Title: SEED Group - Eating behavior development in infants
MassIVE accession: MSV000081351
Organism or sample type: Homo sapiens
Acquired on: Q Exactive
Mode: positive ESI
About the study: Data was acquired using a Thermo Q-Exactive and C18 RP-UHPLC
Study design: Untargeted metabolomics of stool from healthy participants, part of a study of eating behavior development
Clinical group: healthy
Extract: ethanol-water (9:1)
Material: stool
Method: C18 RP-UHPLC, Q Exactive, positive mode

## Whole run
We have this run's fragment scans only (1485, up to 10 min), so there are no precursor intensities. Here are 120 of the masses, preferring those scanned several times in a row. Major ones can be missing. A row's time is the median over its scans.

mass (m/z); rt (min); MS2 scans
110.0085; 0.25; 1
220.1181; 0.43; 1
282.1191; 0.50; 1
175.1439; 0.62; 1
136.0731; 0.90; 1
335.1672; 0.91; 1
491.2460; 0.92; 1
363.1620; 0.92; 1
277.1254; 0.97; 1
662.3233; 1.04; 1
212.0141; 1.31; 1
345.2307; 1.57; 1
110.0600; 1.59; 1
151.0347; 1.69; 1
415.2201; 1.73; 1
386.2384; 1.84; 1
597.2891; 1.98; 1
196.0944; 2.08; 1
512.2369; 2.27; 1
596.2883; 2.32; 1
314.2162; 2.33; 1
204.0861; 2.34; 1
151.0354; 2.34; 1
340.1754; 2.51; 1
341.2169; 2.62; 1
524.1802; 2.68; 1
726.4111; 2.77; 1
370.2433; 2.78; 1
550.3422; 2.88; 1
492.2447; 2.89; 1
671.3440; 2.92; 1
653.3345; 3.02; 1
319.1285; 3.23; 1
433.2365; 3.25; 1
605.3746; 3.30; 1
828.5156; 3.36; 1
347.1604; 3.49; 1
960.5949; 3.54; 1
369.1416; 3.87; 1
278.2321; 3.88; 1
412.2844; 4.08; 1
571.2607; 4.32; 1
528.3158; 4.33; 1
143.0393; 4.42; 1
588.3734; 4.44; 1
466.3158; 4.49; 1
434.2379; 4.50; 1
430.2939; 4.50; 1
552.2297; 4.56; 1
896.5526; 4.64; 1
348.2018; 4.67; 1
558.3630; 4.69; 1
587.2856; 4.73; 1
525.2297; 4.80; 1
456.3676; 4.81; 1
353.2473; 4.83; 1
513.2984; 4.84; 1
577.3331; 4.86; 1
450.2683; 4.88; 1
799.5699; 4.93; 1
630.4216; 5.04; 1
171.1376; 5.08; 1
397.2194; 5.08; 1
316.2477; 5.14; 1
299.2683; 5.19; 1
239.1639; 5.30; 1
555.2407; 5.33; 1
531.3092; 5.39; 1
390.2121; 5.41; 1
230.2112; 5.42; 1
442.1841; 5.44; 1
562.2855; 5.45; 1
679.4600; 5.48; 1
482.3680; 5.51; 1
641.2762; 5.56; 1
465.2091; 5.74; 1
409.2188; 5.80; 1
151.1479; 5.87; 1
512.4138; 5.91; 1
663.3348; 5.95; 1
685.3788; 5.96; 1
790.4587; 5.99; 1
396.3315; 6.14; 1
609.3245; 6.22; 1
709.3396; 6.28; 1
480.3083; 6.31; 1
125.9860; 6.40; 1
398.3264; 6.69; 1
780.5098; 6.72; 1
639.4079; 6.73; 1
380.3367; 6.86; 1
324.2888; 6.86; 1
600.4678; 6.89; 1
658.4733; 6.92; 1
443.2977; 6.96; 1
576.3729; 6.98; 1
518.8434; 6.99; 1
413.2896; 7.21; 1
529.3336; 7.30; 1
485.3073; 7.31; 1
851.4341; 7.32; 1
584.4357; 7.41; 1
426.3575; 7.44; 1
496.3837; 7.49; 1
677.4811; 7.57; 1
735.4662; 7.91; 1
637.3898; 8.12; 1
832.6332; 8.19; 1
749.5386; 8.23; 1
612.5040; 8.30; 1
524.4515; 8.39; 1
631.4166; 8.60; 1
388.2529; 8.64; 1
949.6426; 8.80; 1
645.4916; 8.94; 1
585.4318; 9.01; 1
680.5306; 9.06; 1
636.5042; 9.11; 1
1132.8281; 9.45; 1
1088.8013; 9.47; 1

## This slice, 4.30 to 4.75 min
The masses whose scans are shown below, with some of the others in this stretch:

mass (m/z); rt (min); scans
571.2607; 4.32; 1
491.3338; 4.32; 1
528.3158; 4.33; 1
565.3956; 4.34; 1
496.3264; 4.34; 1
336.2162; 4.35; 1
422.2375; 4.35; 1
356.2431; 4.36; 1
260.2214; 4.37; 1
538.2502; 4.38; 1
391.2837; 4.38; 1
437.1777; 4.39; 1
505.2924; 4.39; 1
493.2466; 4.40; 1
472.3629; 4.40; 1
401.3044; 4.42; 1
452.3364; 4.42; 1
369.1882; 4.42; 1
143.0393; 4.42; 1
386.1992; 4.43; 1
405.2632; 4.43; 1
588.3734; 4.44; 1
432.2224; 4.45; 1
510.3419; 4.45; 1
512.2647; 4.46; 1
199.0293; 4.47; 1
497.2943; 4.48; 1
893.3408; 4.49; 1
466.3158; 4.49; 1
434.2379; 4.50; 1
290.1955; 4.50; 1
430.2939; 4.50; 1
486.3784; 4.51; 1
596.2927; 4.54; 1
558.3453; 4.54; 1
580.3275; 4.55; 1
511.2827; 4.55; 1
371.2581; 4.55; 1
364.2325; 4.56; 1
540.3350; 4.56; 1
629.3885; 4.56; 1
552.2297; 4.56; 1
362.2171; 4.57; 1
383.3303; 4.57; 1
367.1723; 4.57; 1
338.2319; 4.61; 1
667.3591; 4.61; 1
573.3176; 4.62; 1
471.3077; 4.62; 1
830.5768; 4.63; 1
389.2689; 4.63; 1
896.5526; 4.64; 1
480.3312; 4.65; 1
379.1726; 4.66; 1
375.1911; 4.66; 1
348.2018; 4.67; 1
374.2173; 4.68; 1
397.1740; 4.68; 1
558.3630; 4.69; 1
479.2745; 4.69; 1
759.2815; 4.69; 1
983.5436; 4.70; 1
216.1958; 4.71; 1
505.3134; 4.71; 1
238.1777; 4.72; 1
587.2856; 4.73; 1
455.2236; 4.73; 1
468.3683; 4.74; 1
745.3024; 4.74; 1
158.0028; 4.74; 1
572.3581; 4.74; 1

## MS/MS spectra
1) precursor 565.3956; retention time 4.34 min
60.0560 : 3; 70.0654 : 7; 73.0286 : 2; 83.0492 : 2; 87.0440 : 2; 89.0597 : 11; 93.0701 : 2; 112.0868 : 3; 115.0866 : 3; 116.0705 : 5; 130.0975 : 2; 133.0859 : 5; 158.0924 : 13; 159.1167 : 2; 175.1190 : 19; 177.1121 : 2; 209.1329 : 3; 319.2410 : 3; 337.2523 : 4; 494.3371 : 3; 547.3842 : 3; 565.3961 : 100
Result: C30H52N4O6, [M+H]+: Arg-CA or an isomer (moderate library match). CC12C(O)CC3C(C(O)CC4CC(O)CCC43C)C1CCC2C(C)CCC(=O)NC(CCCN=C(N)N)C(=O)O.
Peak assignments:
- 70.0654 C4H8N+
- 93.0701 C7H9+
- 112.0868 C5H10N3+
- 115.0866 C5H11N2O+
- 116.0705 C5H10NO2+
- 130.0975 C5H12N3O+
- 158.0924 C6H12N3O2+
- 159.1167 C12H15+
- 175.1190 C6H15N4O2+
- 209.1329 C16H17+
- 494.3371 C30H44N3O3+
- 547.3842 C30H51N4O5+ (loss of H2O)
- 565.3961 C30H53N4O6+ precursor

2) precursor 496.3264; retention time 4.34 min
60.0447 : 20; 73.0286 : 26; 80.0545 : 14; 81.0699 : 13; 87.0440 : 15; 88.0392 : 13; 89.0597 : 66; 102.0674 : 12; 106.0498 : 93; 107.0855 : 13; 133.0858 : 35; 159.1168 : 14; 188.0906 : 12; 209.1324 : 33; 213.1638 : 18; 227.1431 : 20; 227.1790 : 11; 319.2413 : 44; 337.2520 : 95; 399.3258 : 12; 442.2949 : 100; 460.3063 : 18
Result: Tentative: Ser-CA (C27H45NO7, [M+H]+), CC(CCC(=O)NC(CO)C(=O)O)C1CCC2C3C(O)CC4CC(O)CCC4(C)C3CC(O)C12C, or a close isomer. The spectrum does not separate it from Ser-aMCA (CC(CCC(=O)NC(CO)C(=O)O)C1CCC2C3C(O)C(O)C4CC(O)CCC4(C)C3CCC12C).
Peak assignments:
- 81.0699 C6H9+
- 88.0392 C3H6NO2+
- 106.0498 C3H8NO3+
- 107.0855 C8H11+
- 159.1168 C12H15+
- 209.1324 C16H17+
- 213.1638 C16H21+
- 227.1431 C16H19O+
- 227.1790 C17H23+
- 319.2413 C24H31+
- 337.2520 C24H33O+
- 442.2949 C27H40NO4+ (loss of 3 H2O)
- 460.3063 C27H42NO5+ (loss of 2 H2O)

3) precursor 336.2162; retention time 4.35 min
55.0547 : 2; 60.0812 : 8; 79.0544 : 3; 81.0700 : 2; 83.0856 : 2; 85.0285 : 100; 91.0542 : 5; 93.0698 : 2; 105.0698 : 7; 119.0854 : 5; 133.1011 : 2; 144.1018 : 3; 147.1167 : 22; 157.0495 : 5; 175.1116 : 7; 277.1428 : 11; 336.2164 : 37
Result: Ion formula C19H30NO4+; adduct and structure open.
Peak assignments:
- 60.0812 C3H10N+
- 85.0285 C4H5O2+
- 91.0542 C7H7+
- 105.0698 C8H9+
- 119.0854 C9H11+
- 147.1167 C11H15+
- 157.0495 C7H9O4+
- 175.1116 C12H15O+
- 277.1428 C16H21O4+ (loss of C3H9N)
- 336.2164 C19H30NO4+ precursor

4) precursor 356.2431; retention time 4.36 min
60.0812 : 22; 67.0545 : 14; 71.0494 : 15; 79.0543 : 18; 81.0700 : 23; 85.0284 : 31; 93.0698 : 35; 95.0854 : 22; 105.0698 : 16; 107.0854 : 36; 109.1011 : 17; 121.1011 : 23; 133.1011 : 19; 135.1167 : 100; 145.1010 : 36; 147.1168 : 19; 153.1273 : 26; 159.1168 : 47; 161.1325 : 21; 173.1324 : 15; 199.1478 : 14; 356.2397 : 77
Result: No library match. Tentative formulas, best first: C19H34NO5+, score 0.90. Under C19H34NO5+: fragment formulas: 173.1324 C13H17+, 161.1325 C12H17+, 159.1168 C12H15+, 153.1273 C10H17O+, 147.1168 C11H15+, 145.1010 C11H13+, 135.1167 C10H15+, 121.1011 C9H13+, 109.1011 C8H13+, 107.0854 C8H11+, 105.0698 C8H9+, 95.0854 C7H11+, 93.0698 C7H9+, 85.0284 C4H5O2+, 81.0700 C6H9+, 79.0543 C6H7+, 71.0494 C4H7O+, 67.0545 C5H7+, 60.0812 C3H10N+.

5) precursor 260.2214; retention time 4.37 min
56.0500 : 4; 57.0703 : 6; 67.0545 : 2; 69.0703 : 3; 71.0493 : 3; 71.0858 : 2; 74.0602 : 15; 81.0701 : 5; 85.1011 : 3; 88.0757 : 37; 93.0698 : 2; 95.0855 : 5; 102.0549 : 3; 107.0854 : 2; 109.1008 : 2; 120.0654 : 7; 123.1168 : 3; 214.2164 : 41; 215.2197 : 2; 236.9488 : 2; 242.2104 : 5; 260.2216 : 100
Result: Likely formula C14H29NO3 ([M+H]+, ion C14H30NO3+).
Ranked candidates for C14H29NO3 [M+H]+:
- CCCCCCCCCCN(CCO)CC(=O)O (in silico), p=0.07
- CCCCCCCCCCNC(C(=O)O)C(C)O, p=0.04
- none of these, p=0.89
Peak assignments:
- 56.0500 C3H6N+
- 57.0703 C4H9+
- 67.0545 C5H7+
- 69.0703 C5H9+
- 71.0493 C4H7O+
- 71.0858 C5H11+
- 74.0602 C3H8NO+
- 81.0701 C6H9+
- 85.1011 C6H13+
- 88.0757 C4H10NO+
- 93.0698 C7H9+
- 95.0855 C7H11+
- 102.0549 C4H8NO2+
- 107.0854 C8H11+
- 109.1008 C8H13+
- 120.0654 C4H10NO3+
- 123.1168 C9H15+
- 214.2164 C13H28NO+ (loss of CH2O2)
- 242.2104 C14H28NO2+ (loss of H2O)
- 260.2216 C14H30NO3+ precursor

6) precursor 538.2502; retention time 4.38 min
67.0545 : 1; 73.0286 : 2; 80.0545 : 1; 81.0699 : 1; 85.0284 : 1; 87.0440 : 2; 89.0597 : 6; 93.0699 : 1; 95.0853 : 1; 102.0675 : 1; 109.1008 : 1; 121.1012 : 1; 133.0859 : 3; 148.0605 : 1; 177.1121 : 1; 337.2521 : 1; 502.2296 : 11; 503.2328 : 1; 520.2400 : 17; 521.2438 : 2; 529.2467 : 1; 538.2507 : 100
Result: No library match. Tentative formulas, best first: C23H40NO13+, score 0.73. Top candidate: [M+H]+ of C23H39NO13. Under C23H40NO13+: assigned product ions: 520.2400 C23H38NO12+, 502.2296 C23H36NO11+, 177.1121 C8H17O4+, 148.0605 C5H10NO4+, 109.1008 C8H13+, 95.0853 C7H11+, 93.0699 C7H9+, 89.0597 C4H9O2+, 87.0440 C4H7O2+, 81.0699 C6H9+, 73.0286 C3H5O2+. Mass differences fit H2O to 520.2400, 2 H2O to 502.2296.

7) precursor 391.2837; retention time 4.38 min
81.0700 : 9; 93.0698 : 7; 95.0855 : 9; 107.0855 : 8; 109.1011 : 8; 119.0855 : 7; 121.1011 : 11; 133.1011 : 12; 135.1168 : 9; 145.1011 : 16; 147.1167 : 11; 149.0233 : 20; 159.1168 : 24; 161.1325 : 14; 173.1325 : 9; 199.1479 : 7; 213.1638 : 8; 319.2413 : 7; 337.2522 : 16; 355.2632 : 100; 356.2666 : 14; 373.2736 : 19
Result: Likely cholic acid, CC(CCC(=O)O)C1CCC2C3C(O)CC4CC(O)CCC4(C)C3CC(O)C12C or a close isomer (C24H40O5, [M+H-H2O]+).
Ranked candidates:
- cholic acid, CC(CCC(=O)O)C1CCC2C3C(O)CC4CC(O)CCC4(C)C3CC(O)C12C as [M+H-H2O]+, p=0.35
- CC(CCC(=O)O)C1CCC2C3CCC4CC(O)CCC4(C)C34OC4CC12C as [M+H]+, p=0.04
- 3beta-Hydroxy-11-oxo-5beta-cholan-24-oic Acid, CC(CCC(=O)O)C1CCC2C3CCC4CC(O)CCC4(C)C3C(=O)CC12C as [M+H]+, p=0.04
- CC(CCC(=O)O)C1CCC2C3C(O)CC4CC(O)CCC4(C)C3C(O)CC12C as [M+H-H2O]+, p=0.04
- 3alpha,12alpha,15alpha-Trihydroxy-5beta-cholan-24-oic Acid, CC(CCC(=O)O)C1CC(O)C2C3CCC4CC(O)CCC4(C)C3CC(O)C12C as [M+H-H2O]+, p=0.04
- none of these, p=0.49
Peak assignments:
- 81.0700 C6H9+
- 93.0698 C7H9+
- 95.0855 C7H11+
- 107.0855 C8H11+
- 109.1011 C8H13+
- 119.0855 C9H11+
- 121.1011 C9H13+
- 135.1168 C10H15+
- 145.1011 C11H13+
- 147.1167 C11H15+
- 149.0233 C8H5O3+
- 159.1168 C12H15+
- 161.1325 C12H17+
- 173.1325 C13H17+
- 199.1479 C15H19+
- 213.1638 C16H21+
- 319.2413 C24H31+
- 337.2522 C24H33O+ (loss of 3 H2O)
- 355.2632 C24H35O2+ (loss of 2 H2O)
- 373.2736 C24H37O3+ (loss of H2O)

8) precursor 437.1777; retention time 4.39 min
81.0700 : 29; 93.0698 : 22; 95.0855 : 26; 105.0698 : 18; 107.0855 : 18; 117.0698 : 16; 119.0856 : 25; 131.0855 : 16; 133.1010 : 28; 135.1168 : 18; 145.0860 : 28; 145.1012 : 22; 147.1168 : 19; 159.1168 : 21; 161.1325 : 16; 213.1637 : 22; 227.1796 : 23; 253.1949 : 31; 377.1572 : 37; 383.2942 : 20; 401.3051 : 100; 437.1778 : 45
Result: Likely formula C20H30O9 ([M+Na]+, ion C20H30NaO9+). Class: Carboxylic acids and derivatives.
Peak assignments:
- 81.0700 C6H9+
- 93.0698 C7H9+
- 95.0855 C7H11+
- 105.0698 C8H9+
- 107.0855 C8H11+
- 117.0698 C9H9+
- 119.0856 C9H11+
- 131.0855 C10H11+
- 135.1168 C10H15+
- 145.0860 C7H13O3+
- 145.1012 C11H13+
- 147.1168 C11H15+
- 159.1168 C12H15+
- 161.1325 C12H17+
- 213.1637 C16H21+
- 227.1796 C17H23+
- 377.1572 C18H26NaO7+ (loss of C2H4O2)
- 437.1778 C20H30NaO9+ precursor

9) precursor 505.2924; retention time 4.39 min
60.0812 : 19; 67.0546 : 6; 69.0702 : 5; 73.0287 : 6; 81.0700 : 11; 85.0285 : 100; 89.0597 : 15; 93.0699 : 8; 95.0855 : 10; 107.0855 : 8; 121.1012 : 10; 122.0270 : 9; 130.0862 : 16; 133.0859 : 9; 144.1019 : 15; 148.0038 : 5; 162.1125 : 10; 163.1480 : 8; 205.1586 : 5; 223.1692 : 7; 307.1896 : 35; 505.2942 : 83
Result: Best ion formula, uncertain: C30H42NaO5+. This ion alone may not settle the call.
Peak assignments:
- 67.0546 C5H7+
- 69.0702 C5H9+
- 73.0287 C3H5O2+
- 81.0700 C6H9+
- 85.0285 C4H5O2+
- 93.0699 C7H9+
- 95.0855 C7H11+
- 107.0855 C8H11+
- 121.1012 C9H13+
- 163.1480 C12H19+
- 205.1586 C14H21O+
- 223.1692 C14H23O2+
- 307.1896 C18H27O4+
- 505.2942 C30H42NaO5+ precursor

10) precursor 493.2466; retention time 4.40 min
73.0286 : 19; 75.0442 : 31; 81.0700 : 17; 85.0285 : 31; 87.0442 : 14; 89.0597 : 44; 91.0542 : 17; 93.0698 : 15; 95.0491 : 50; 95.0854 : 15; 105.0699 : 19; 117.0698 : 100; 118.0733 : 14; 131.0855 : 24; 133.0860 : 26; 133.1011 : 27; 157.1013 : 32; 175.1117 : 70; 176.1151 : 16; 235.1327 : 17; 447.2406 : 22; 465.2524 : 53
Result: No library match. No confident formula. Mass differences fit CO to 465.2524, CH2O2 to 447.2406. Fragments with one fitting formula: 157.1013 C12H13+, 131.0855 C10H11+, 117.0698 C9H9+, 105.0699 C8H9+, 95.0854 C7H11+, 95.0491 C6H7O+, 93.0698 C7H9+, 91.0542 C7H7+, 89.0597 C4H9O2+, 87.0442 C4H7O2+, 85.0285 C4H5O2+, 81.0700 C6H9+, 75.0442 C3H7O2+, 73.0286 C3H5O2+.

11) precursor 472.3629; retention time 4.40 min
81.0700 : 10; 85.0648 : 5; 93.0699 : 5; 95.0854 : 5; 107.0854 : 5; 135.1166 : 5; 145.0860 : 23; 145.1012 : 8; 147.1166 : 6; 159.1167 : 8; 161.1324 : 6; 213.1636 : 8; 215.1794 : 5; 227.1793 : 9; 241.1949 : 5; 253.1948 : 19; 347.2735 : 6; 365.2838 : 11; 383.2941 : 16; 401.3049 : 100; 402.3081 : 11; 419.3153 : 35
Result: Likely formula C26H46O6 ([M+NH4]+, ion C26H50NO6+).
Ranked candidates for C26H46O6 [M+NH4]+:
- 27-Norcholestanehexol, CC(CCC(O)C(O)CO)C1CCC2C3C(O)CC4CC(O)CCC4(C)C3CC(O)C12C, p=0.44
- none of these, p=0.56
Peak assignments:
- 81.0700 C6H9+
- 85.0648 C5H9O+
- 93.0699 C7H9+
- 95.0854 C7H11+
- 107.0854 C8H11+
- 135.1166 C10H15+
- 145.0860 C7H13O3+
- 145.1012 C11H13+
- 147.1166 C11H15+
- 159.1167 C12H15+
- 161.1324 C12H17+
- 213.1636 C16H21+
- 215.1794 C16H23+
- 227.1793 C17H23+
- 241.1949 C18H25+
- 253.1948 C19H25+
- 383.2941 C26H39O2+
- 401.3049 C26H41O3+
- 419.3153 C26H43O4+ (loss of 2 H2O + NH3)

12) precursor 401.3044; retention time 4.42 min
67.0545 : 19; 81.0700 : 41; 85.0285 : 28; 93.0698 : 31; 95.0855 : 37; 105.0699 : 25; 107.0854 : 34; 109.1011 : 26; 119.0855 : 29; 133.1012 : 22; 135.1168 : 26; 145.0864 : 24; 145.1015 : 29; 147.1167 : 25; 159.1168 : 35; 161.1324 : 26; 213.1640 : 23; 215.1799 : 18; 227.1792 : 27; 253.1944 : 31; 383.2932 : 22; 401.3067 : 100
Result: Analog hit: Deoxycholic acid | CC(CCC(=O)O)C1CCC2C3CCC4CC(O)CCC4(C)C3CC(O)C12C | [M+H-H2O]+ | delta +26.0157 | +C2H2. (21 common, 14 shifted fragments) Ion formula C26H41O3+. The link is tentative.
Peak assignments:
- 67.0545 C5H7+
- 81.0700 C6H9+
- 93.0698 C7H9+
- 95.0855 C7H11+
- 105.0699 C8H9+
- 107.0854 C8H11+
- 109.1011 C8H13+
- 119.0855 C9H11+
- 135.1168 C10H15+
- 145.1015 C11H13+
- 147.1167 C11H15+
- 159.1168 C12H15+
- 161.1324 C12H17+
- 213.1640 C16H21+
- 215.1799 C16H23+
- 227.1792 C17H23+
- 383.2932 C26H39O2+ (loss of H2O)
- 401.3067 C26H41O3+ precursor

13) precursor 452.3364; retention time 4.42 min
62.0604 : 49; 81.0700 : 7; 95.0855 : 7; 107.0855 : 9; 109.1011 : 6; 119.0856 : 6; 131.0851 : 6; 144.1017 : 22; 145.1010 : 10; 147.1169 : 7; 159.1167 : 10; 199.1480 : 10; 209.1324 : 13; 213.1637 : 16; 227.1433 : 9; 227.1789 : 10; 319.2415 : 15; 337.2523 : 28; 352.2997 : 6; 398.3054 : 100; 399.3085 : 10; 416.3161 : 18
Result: Likely formula C26H45NO5 ([M+H]+, ion C26H46NO5+). Class: Steroids and steroid derivatives.
Peak assignments:
- 62.0604 C2H8NO+
- 81.0700 C6H9+
- 95.0855 C7H11+
- 107.0855 C8H11+
- 109.1011 C8H13+
- 119.0856 C9H11+
- 131.0851 C10H11+
- 144.1017 C7H14NO2+
- 145.1010 C11H13+
- 147.1169 C11H15+
- 159.1167 C12H15+
- 199.1480 C15H19+
- 209.1324 C16H17+
- 213.1637 C16H21+
- 227.1433 C16H19O+
- 227.1789 C17H23+
- 319.2415 C24H31+
- 337.2523 C24H33O+
- 352.2997 C25H38N+
- 398.3054 C26H40NO2+ (loss of 3 H2O)
- 416.3161 C26H42NO3+ (loss of 2 H2O)

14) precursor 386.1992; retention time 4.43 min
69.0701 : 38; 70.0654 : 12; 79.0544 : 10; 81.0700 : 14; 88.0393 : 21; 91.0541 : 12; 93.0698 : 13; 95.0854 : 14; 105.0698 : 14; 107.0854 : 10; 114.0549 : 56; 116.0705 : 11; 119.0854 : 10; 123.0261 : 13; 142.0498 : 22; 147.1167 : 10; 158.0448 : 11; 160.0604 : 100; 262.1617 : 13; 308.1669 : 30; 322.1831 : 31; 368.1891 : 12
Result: Best ion formula, uncertain: C19H32NO5S+.
Peak assignments:
- 69.0701 C5H9+
- 70.0654 C4H8N+
- 79.0544 C6H7+
- 81.0700 C6H9+
- 88.0393 C3H6NO2+
- 91.0541 C7H7+
- 93.0698 C7H9+
- 95.0854 C7H11+
- 105.0698 C8H9+
- 107.0854 C8H11+
- 114.0549 C5H8NO2+
- 116.0705 C5H10NO2+
- 119.0854 C9H11+
- 123.0261 C7H7S+
- 142.0498 C6H8NO3+
- 147.1167 C11H15+
- 158.0448 C6H8NO4+
- 160.0604 C6H10NO4+
- 262.1617 C16H24NS+
- 308.1669 C17H26NO2S+ (loss of C2H6O3)
- 322.1831 C18H28NO2S+ (loss of CH2O2 + H2O)
- 368.1891 C19H30NO4S+ (loss of H2O)

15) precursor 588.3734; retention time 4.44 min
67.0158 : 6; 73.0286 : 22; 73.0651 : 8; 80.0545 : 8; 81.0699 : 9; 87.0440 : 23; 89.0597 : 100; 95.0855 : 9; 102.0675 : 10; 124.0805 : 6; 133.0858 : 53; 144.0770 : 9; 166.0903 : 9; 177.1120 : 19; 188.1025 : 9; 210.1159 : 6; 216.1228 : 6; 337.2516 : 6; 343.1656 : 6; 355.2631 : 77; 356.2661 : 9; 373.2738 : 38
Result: Likely formula C30H50O10 ([M+NH4]+, ion C30H54NO10+).
Ranked candidates for C30H50O10 [M+NH4]+:
- CC(CCC(=O)O)C1CCC2C3C(O)CC4CC(OC5OC(CO)C(O)C(O)C5O)CCC4(C)C3CC(O)C12C, p=0.15
- CC(CCC(=O)O)C1CCC2C3C(O)CC4CC(O)CCC4(C)C3CC(OC3OC(CO)C(O)C(O)C3O)C12C (in silico), p=0.04
- none of these, p=0.81
Peak assignments:
- 73.0286 C3H5O2+
- 73.0651 C4H9O+
- 81.0699 C6H9+
- 87.0440 C4H7O2+
- 89.0597 C4H9O2+
- 95.0855 C7H11+
- 177.1120 C8H17O4+
- 216.1228 C10H18NO4+

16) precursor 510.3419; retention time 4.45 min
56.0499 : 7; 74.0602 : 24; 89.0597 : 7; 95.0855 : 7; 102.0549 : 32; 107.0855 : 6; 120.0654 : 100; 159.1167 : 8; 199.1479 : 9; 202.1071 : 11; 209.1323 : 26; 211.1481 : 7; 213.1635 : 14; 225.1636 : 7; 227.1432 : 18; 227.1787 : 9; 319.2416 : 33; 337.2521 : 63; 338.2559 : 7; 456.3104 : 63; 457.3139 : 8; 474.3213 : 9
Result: [M+H]+ of Thr-CA (C28H47NO7); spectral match. CC(O)C(NC(=O)CCC(C)C1CCC2C3C(O)CC4CC(O)CCC4(C)C3CC(O)C12C)C(=O)O.
Peak assignments:
- 95.0855 C7H11+
- 102.0549 C4H8NO2+
- 107.0855 C8H11+
- 120.0654 C4H10NO3+ (*NC(C(=O)O)C(C)O)
- 159.1167 C12H15+
- 199.1479 C15H19+
- 202.1071 C9H16NO4+ (*C(C)CCC(=O)NC(C(=O)O)C(C)O)
- 209.1323 C16H17+
- 211.1481 C16H19+
- 213.1635 C16H21+
- 225.1636 C17H21+
- 227.1432 C16H19O+
- 227.1787 C17H23+
- 456.3104 C28H42NO4+ (loss of 3 H2O)
- 474.3213 C28H44NO5+ (loss of 2 H2O)

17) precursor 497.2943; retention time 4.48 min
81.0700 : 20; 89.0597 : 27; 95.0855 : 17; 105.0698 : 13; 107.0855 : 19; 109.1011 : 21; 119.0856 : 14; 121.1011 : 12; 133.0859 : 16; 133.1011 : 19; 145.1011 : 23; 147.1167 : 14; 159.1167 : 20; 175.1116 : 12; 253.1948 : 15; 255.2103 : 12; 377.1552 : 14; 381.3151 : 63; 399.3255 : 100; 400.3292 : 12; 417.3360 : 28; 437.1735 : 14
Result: Ion formula C27H45O6S+; adduct and structure open. Class: Steroids and steroid derivatives.
Peak assignments:
- 81.0700 C6H9+
- 95.0855 C7H11+
- 105.0698 C8H9+
- 107.0855 C8H11+
- 109.1011 C8H13+
- 119.0856 C9H11+
- 121.1011 C9H13+
- 145.1011 C11H13+
- 147.1167 C11H15+
- 159.1167 C12H15+
- 175.1116 C12H15O+
- 253.1948 C19H25+
- 255.2103 C19H27+
- 399.3255 C27H43O2+ (loss of H2O4S)
- 417.3360 C27H45O3+ (loss of SO3)

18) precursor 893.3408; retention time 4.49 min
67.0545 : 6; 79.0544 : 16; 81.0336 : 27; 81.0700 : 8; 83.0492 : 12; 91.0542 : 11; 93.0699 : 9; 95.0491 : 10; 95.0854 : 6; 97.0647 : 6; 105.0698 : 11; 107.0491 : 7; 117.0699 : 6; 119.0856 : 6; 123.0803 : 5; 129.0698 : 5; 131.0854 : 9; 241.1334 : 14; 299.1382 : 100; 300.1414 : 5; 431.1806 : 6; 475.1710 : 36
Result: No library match. No confident formula. Fragments with one fitting formula: 131.0854 C10H11+, 129.0698 C10H9+, 119.0856 C9H11+, 117.0699 C9H9+, 107.0491 C7H7O+, 105.0698 C8H9+, 97.0647 C6H9O+, 95.0854 C7H11+, 95.0491 C6H7O+, 93.0699 C7H9+, 91.0542 C7H7+, 83.0492 C5H7O+, 81.0700 C6H9+, 81.0336 C5H5O+, 79.0544 C6H7+, 67.0545 C5H7+.

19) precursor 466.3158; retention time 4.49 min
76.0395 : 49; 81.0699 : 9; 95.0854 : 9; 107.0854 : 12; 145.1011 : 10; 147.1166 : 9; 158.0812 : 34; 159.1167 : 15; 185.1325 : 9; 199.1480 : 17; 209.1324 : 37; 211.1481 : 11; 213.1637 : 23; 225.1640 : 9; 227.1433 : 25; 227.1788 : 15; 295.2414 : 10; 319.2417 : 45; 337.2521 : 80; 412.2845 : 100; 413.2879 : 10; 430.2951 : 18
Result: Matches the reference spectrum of glycocholic acid. Formula C26H43NO6, ion [M+H]+, structure OC(=O)CN=C(O)CCC(C)C1CCC2C3C(O)CC4CC(O)CCC4(C)C3CC(O)C12C.
Peak assignments:
- 76.0395 C2H6NO2+
- 81.0699 C6H9+
- 95.0854 C7H11+
- 107.0854 C8H11+
- 145.1011 C11H13+
- 147.1166 C11H15+
- 158.0812 C7H12NO3+ (*C(C)CCC(O)=NCC(=O)O)
- 159.1167 C12H15+
- 185.1325 C14H17+
- 199.1480 C15H19+
- 209.1324 C16H17+
- 211.1481 C16H19+
- 213.1637 C16H21+
- 225.1640 C17H21+
- 227.1433 C16H19O+
- 227.1788 C17H23+
- 319.2417 C24H31+
- 337.2521 C24H33O+
- 412.2845 C26H38NO3+ (loss of 3 H2O)
- 430.2951 C26H40NO4+ (loss of 2 H2O)

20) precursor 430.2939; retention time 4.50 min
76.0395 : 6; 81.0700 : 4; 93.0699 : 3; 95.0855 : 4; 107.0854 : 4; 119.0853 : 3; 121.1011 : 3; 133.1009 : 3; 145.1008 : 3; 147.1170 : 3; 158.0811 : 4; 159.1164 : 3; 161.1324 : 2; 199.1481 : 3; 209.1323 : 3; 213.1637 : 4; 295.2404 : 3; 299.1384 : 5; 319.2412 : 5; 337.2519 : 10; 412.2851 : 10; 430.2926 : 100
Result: Elutes with scan 19, and together they fit one molecule, C26H43NO6, as [M+H]+ there and [M+H-2H2O]+ here. That would make the ion C26H40NO4+.
Peak assignments:
- 76.0395 C2H6NO2+
- 81.0700 C6H9+
- 93.0699 C7H9+
- 95.0855 C7H11+
- 107.0854 C8H11+
- 119.0853 C9H11+
- 121.1011 C9H13+
- 145.1008 C11H13+
- 147.1170 C11H15+
- 158.0811 C7H12NO3+
- 159.1164 C12H15+
- 161.1324 C12H17+
- 199.1481 C15H19+
- 209.1323 C16H17+
- 213.1637 C16H21+
- 319.2412 C24H31+
- 337.2519 C24H33O+ (loss of C2H7NO3)
- 412.2851 C26H38NO3+ (loss of H2O)
- 430.2926 C26H40NO4+ precursor

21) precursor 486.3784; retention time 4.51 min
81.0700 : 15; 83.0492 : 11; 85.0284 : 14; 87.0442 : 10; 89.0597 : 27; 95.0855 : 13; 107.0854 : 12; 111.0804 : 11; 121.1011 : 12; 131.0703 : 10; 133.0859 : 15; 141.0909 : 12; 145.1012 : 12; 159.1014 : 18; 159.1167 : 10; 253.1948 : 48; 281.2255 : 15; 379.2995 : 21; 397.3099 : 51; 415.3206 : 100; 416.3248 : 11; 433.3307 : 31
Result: Likely formula C27H48O6 ([M+NH4]+, ion C27H52NO6+).
Peak assignments:
- 81.0700 C6H9+
- 83.0492 C5H7O+
- 85.0284 C4H5O2+
- 87.0442 C4H7O2+
- 95.0855 C7H11+
- 107.0854 C8H11+
- 111.0804 C7H11O+
- 121.1011 C9H13+
- 131.0703 C6H11O3+
- 141.0909 C8H13O2+
- 145.1012 C11H13+
- 159.1014 C8H15O3+
- 159.1167 C12H15+
- 253.1948 C19H25+
- 397.3099 C27H41O2+
- 415.3206 C27H43O3+
- 433.3307 C27H45O4+ (loss of 2 H2O + NH3)

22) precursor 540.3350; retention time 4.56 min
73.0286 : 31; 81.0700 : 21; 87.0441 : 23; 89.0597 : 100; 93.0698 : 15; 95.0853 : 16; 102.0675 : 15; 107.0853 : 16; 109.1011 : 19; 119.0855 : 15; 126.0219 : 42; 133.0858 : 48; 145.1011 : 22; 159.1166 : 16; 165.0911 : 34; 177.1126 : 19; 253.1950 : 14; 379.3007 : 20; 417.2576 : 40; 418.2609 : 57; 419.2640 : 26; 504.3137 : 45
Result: Best ion formula, uncertain: C29H50NO6S+. Class: Steroids and steroid derivatives.
Peak assignments:
- 73.0286 C3H5O2+
- 81.0700 C6H9+
- 87.0441 C4H7O2+
- 93.0698 C7H9+
- 95.0853 C7H11+
- 107.0853 C8H11+
- 109.1011 C8H13+
- 119.0855 C9H11+
- 126.0219 C2H8NO3S+
- 145.1011 C11H13+
- 159.1166 C12H15+
- 165.0911 C10H13O2+
- 253.1950 C19H25+
- 379.3007 C27H39O+
- 418.2609 C21H40NO5S+
- 504.3137 C29H46NO4S+ (loss of 2 H2O)

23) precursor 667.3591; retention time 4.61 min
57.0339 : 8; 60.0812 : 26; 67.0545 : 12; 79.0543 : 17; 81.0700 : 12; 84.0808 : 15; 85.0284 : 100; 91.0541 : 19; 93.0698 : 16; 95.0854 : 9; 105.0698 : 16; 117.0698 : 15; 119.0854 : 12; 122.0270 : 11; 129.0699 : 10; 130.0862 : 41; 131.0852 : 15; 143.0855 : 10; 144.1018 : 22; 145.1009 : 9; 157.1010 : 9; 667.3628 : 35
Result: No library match. Tentative formulas, best first: C37H51N2O9+, score 0.09. Fragments with one fitting formula: 157.1010 C12H13+, 145.1009 C11H13+, 144.1018 C7H14NO2+, 143.0855 C11H11+, 131.0852 C10H11+, 130.0862 C6H12NO2+, 129.0699 C10H9+, 119.0854 C9H11+, 117.0698 C9H9+, 105.0698 C8H9+, 95.0854 C7H11+, 93.0698 C7H9+, 91.0541 C7H7+, 85.0284 C4H5O2+, 84.0808 C5H10N+, 81.0700 C6H9+, 79.0543 C6H7+, 67.0545 C5H7+, 60.0812 C3H10N+, 57.0339 C3H5O+.

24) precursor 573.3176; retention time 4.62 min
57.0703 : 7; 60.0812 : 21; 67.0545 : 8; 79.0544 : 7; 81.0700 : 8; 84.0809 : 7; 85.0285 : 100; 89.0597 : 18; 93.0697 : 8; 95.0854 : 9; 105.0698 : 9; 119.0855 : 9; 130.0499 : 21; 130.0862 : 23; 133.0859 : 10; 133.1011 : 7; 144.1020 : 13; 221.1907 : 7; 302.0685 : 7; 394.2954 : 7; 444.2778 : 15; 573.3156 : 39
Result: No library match. Tentative formulas, best first: C31H45N2O8+, score 0.12. Fragments with one fitting formula: 144.1020 C7H14NO2+, 130.0862 C6H12NO2+, 130.0499 C5H8NO3+, 119.0855 C9H11+, 105.0698 C8H9+, 95.0854 C7H11+, 93.0697 C7H9+, 89.0597 C4H9O2+, 85.0285 C4H5O2+, 84.0809 C5H10N+, 81.0700 C6H9+, 79.0544 C6H7+, 67.0545 C5H7+, 60.0812 C3H10N+, 57.0703 C4H9+.

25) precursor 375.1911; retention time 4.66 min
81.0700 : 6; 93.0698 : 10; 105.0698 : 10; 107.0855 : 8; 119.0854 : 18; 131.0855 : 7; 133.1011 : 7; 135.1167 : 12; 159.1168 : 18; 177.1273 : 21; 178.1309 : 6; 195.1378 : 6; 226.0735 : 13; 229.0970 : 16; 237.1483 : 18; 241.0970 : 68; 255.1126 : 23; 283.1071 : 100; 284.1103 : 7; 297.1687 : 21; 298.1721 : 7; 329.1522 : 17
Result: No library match. Tentative formulas, best first: C20H27N2O5+, score 0.22. Fragments with one fitting formula: 159.1168 C12H15+, 135.1167 C10H15+, 131.0855 C10H11+, 119.0854 C9H11+, 107.0855 C8H11+, 105.0698 C8H9+, 93.0698 C7H9+, 81.0700 C6H9+.

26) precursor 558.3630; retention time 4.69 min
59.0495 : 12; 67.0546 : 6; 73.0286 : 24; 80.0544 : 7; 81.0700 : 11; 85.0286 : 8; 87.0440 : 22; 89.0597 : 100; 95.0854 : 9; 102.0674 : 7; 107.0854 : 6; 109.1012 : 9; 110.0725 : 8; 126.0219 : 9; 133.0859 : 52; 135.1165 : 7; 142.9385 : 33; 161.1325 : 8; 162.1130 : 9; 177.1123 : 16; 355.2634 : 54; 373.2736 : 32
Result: Best ion formula, uncertain: C29H52NO9+.
Peak assignments:
- 59.0495 C3H7O+
- 67.0546 C5H7+
- 73.0286 C3H5O2+
- 81.0700 C6H9+
- 85.0286 C4H5O2+
- 87.0440 C4H7O2+
- 89.0597 C4H9O2+
- 95.0854 C7H11+
- 107.0854 C8H11+
- 109.1012 C8H13+
- 135.1165 C10H15+
- 161.1325 C12H17+
- 162.1130 C7H16NO3+
- 177.1123 C8H17O4+

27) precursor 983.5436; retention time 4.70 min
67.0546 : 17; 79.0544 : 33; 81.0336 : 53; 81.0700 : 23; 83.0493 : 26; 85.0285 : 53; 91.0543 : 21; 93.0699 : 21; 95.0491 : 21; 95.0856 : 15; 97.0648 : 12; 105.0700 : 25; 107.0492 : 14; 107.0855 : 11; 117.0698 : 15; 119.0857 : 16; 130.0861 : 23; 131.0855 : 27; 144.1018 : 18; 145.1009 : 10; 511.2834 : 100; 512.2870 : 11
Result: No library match. No confident formula. Fragments with one fitting formula: 145.1009 C11H13+, 144.1018 C7H14NO2+, 131.0855 C10H11+, 130.0861 C6H12NO2+, 119.0857 C9H11+, 117.0698 C9H9+, 107.0855 C8H11+, 107.0492 C7H7O+, 105.0700 C8H9+, 97.0648 C6H9O+, 95.0856 C7H11+, 95.0491 C6H7O+, 93.0699 C7H9+, 91.0543 C7H7+, 85.0285 C4H5O2+, 83.0493 C5H7O+, 81.0700 C6H9+, 81.0336 C5H5O+, 79.0544 C6H7+, 67.0546 C5H7+.

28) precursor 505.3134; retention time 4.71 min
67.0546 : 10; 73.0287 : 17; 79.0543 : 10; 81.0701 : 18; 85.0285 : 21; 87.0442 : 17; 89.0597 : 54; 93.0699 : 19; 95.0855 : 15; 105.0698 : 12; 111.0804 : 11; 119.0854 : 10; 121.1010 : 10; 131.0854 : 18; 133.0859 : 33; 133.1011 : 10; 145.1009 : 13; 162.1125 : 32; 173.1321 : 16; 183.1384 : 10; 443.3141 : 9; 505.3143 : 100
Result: Likely formula C27H46O7 ([M+Na]+, ion C27H46NaO7+). A better scan would help confirm this.
Peak assignments:
- 67.0546 C5H7+
- 73.0287 C3H5O2+
- 79.0543 C6H7+
- 81.0701 C6H9+
- 85.0285 C4H5O2+
- 87.0442 C4H7O2+
- 93.0699 C7H9+
- 95.0855 C7H11+
- 105.0698 C8H9+
- 111.0804 C7H11O+
- 119.0854 C9H11+
- 121.1010 C9H13+
- 131.0854 C10H11+
- 145.1009 C11H13+
- 173.1321 C13H17+
- 183.1384 C11H19O2+
- 443.3141 C26H44NaO4+ (loss of CH2O3)
- 505.3143 C27H46NaO7+ precursor

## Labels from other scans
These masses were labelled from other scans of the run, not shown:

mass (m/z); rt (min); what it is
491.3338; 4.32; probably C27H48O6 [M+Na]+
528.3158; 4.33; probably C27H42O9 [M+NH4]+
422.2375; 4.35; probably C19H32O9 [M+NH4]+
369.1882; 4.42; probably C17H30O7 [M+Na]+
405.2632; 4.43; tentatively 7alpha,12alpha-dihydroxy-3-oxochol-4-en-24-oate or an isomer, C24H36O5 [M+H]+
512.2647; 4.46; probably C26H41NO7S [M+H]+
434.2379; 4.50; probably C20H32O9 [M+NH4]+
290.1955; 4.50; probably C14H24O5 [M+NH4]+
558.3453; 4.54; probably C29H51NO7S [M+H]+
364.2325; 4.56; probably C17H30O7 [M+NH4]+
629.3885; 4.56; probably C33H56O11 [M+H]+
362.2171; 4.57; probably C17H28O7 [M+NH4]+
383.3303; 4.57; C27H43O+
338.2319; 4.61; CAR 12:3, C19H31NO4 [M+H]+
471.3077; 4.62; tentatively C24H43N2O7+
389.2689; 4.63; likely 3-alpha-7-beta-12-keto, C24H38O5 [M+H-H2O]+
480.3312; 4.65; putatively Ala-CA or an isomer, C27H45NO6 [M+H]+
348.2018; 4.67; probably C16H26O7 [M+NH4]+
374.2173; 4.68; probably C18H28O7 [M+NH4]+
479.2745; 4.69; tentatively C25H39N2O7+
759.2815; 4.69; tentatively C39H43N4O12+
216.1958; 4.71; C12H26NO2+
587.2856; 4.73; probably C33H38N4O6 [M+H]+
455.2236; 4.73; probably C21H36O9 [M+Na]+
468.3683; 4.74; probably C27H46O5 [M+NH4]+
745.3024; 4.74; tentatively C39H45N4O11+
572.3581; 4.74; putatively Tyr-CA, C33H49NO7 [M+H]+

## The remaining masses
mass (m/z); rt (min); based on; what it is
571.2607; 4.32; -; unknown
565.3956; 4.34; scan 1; tentatively Arg-CA or an isomer, C30H52N4O6 [M+H]+
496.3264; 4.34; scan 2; tentatively Ser-CA or an isomer, C27H45NO7 [M+H]+
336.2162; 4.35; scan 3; C19H30NO4+
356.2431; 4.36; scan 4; unknown
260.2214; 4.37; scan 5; probably C14H29NO3 [M+H]+
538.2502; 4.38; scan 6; unknown
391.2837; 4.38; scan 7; likely cholic acid or an isomer, C24H40O5 [M+H-H2O]+
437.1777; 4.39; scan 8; probably C20H30O9 [M+Na]+
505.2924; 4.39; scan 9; tentatively C30H42NaO5+
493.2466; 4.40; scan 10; unknown
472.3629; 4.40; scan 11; probably C26H46O6 [M+NH4]+
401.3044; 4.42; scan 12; C26H41O3+
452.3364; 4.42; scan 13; probably C26H45NO5 [M+H]+
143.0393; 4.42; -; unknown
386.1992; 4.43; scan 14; tentatively C19H32NO5S+
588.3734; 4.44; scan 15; probably C30H50O10 [M+NH4]+
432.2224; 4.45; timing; probably [M+NH4]+ of the molecule that gives 437.1777 (C20H30O9)
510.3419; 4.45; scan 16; putatively Thr-CA, C28H47NO7 [M+H]+
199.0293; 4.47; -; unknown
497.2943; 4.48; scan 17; C27H45O6S+
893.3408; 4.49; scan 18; unknown
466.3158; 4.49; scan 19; putatively glycocholic acid, C26H43NO6 [M+H]+
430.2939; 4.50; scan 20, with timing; probably [M+H-2H2O]+ of the molecule that gives 466.3158 (putatively glycocholic acid)
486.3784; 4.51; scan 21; probably C27H48O6 [M+NH4]+
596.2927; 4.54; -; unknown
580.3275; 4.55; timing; probably [M+Na]+ of the molecule that gives 558.3453 (C29H51NO7S)
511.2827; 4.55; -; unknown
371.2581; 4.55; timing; probably [M+H-2H2O]+ of the molecule that gives 389.2689 (likely 3-alpha-7-beta-12-keto)
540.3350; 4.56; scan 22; tentatively C29H50NO6S+
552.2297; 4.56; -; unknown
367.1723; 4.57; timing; probably [M+Na]+ of the molecule that gives 362.2171 (C17H28O7)
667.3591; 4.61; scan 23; unknown
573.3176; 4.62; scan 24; unknown
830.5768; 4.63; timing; probably [2M+NH4]+ of the molecule that gives 389.2689 (likely 3-alpha-7-beta-12-keto)
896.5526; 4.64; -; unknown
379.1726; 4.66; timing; probably [M+Na]+ of the molecule that gives 374.2173 (C18H28O7)
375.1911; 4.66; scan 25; unknown
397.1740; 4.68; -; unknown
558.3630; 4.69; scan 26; tentatively C29H52NO9+
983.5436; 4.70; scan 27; unknown
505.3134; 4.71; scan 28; probably C27H46O7 [M+Na]+
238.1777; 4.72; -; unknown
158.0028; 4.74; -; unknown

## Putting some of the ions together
- At 4.39 min, 2 masses probably come from one molecule, C20H30O9: 437.1777 [M+Na]+ and 432.2224 [M+NH4]+.
- At 4.49 min, 2 masses probably come from one molecule, putatively glycocholic acid (C26H43NO6): 466.3158 [M+H]+ and 430.2939 [M+H-2H2O]+.
- At 4.54 min, 2 masses probably come from one molecule, C29H51NO7S: 558.3453 [M+H]+ and 580.3275 [M+Na]+.
- At 4.57 min, 2 masses probably come from one molecule, C17H28O7: 362.2171 [M+NH4]+ and 367.1723 [M+Na]+.
- At 4.63 min, 3 masses probably come from one molecule, likely 3-alpha-7-beta-12-keto (C24H38O5): 389.2689 [M+H-H2O]+, 371.2581 [M+H-2H2O]+ and 830.5768 [2M+NH4]+.
- At 4.68 min, 2 masses probably come from one molecule, C18H28O7: 374.2173 [M+NH4]+ and 379.1726 [M+Na]+.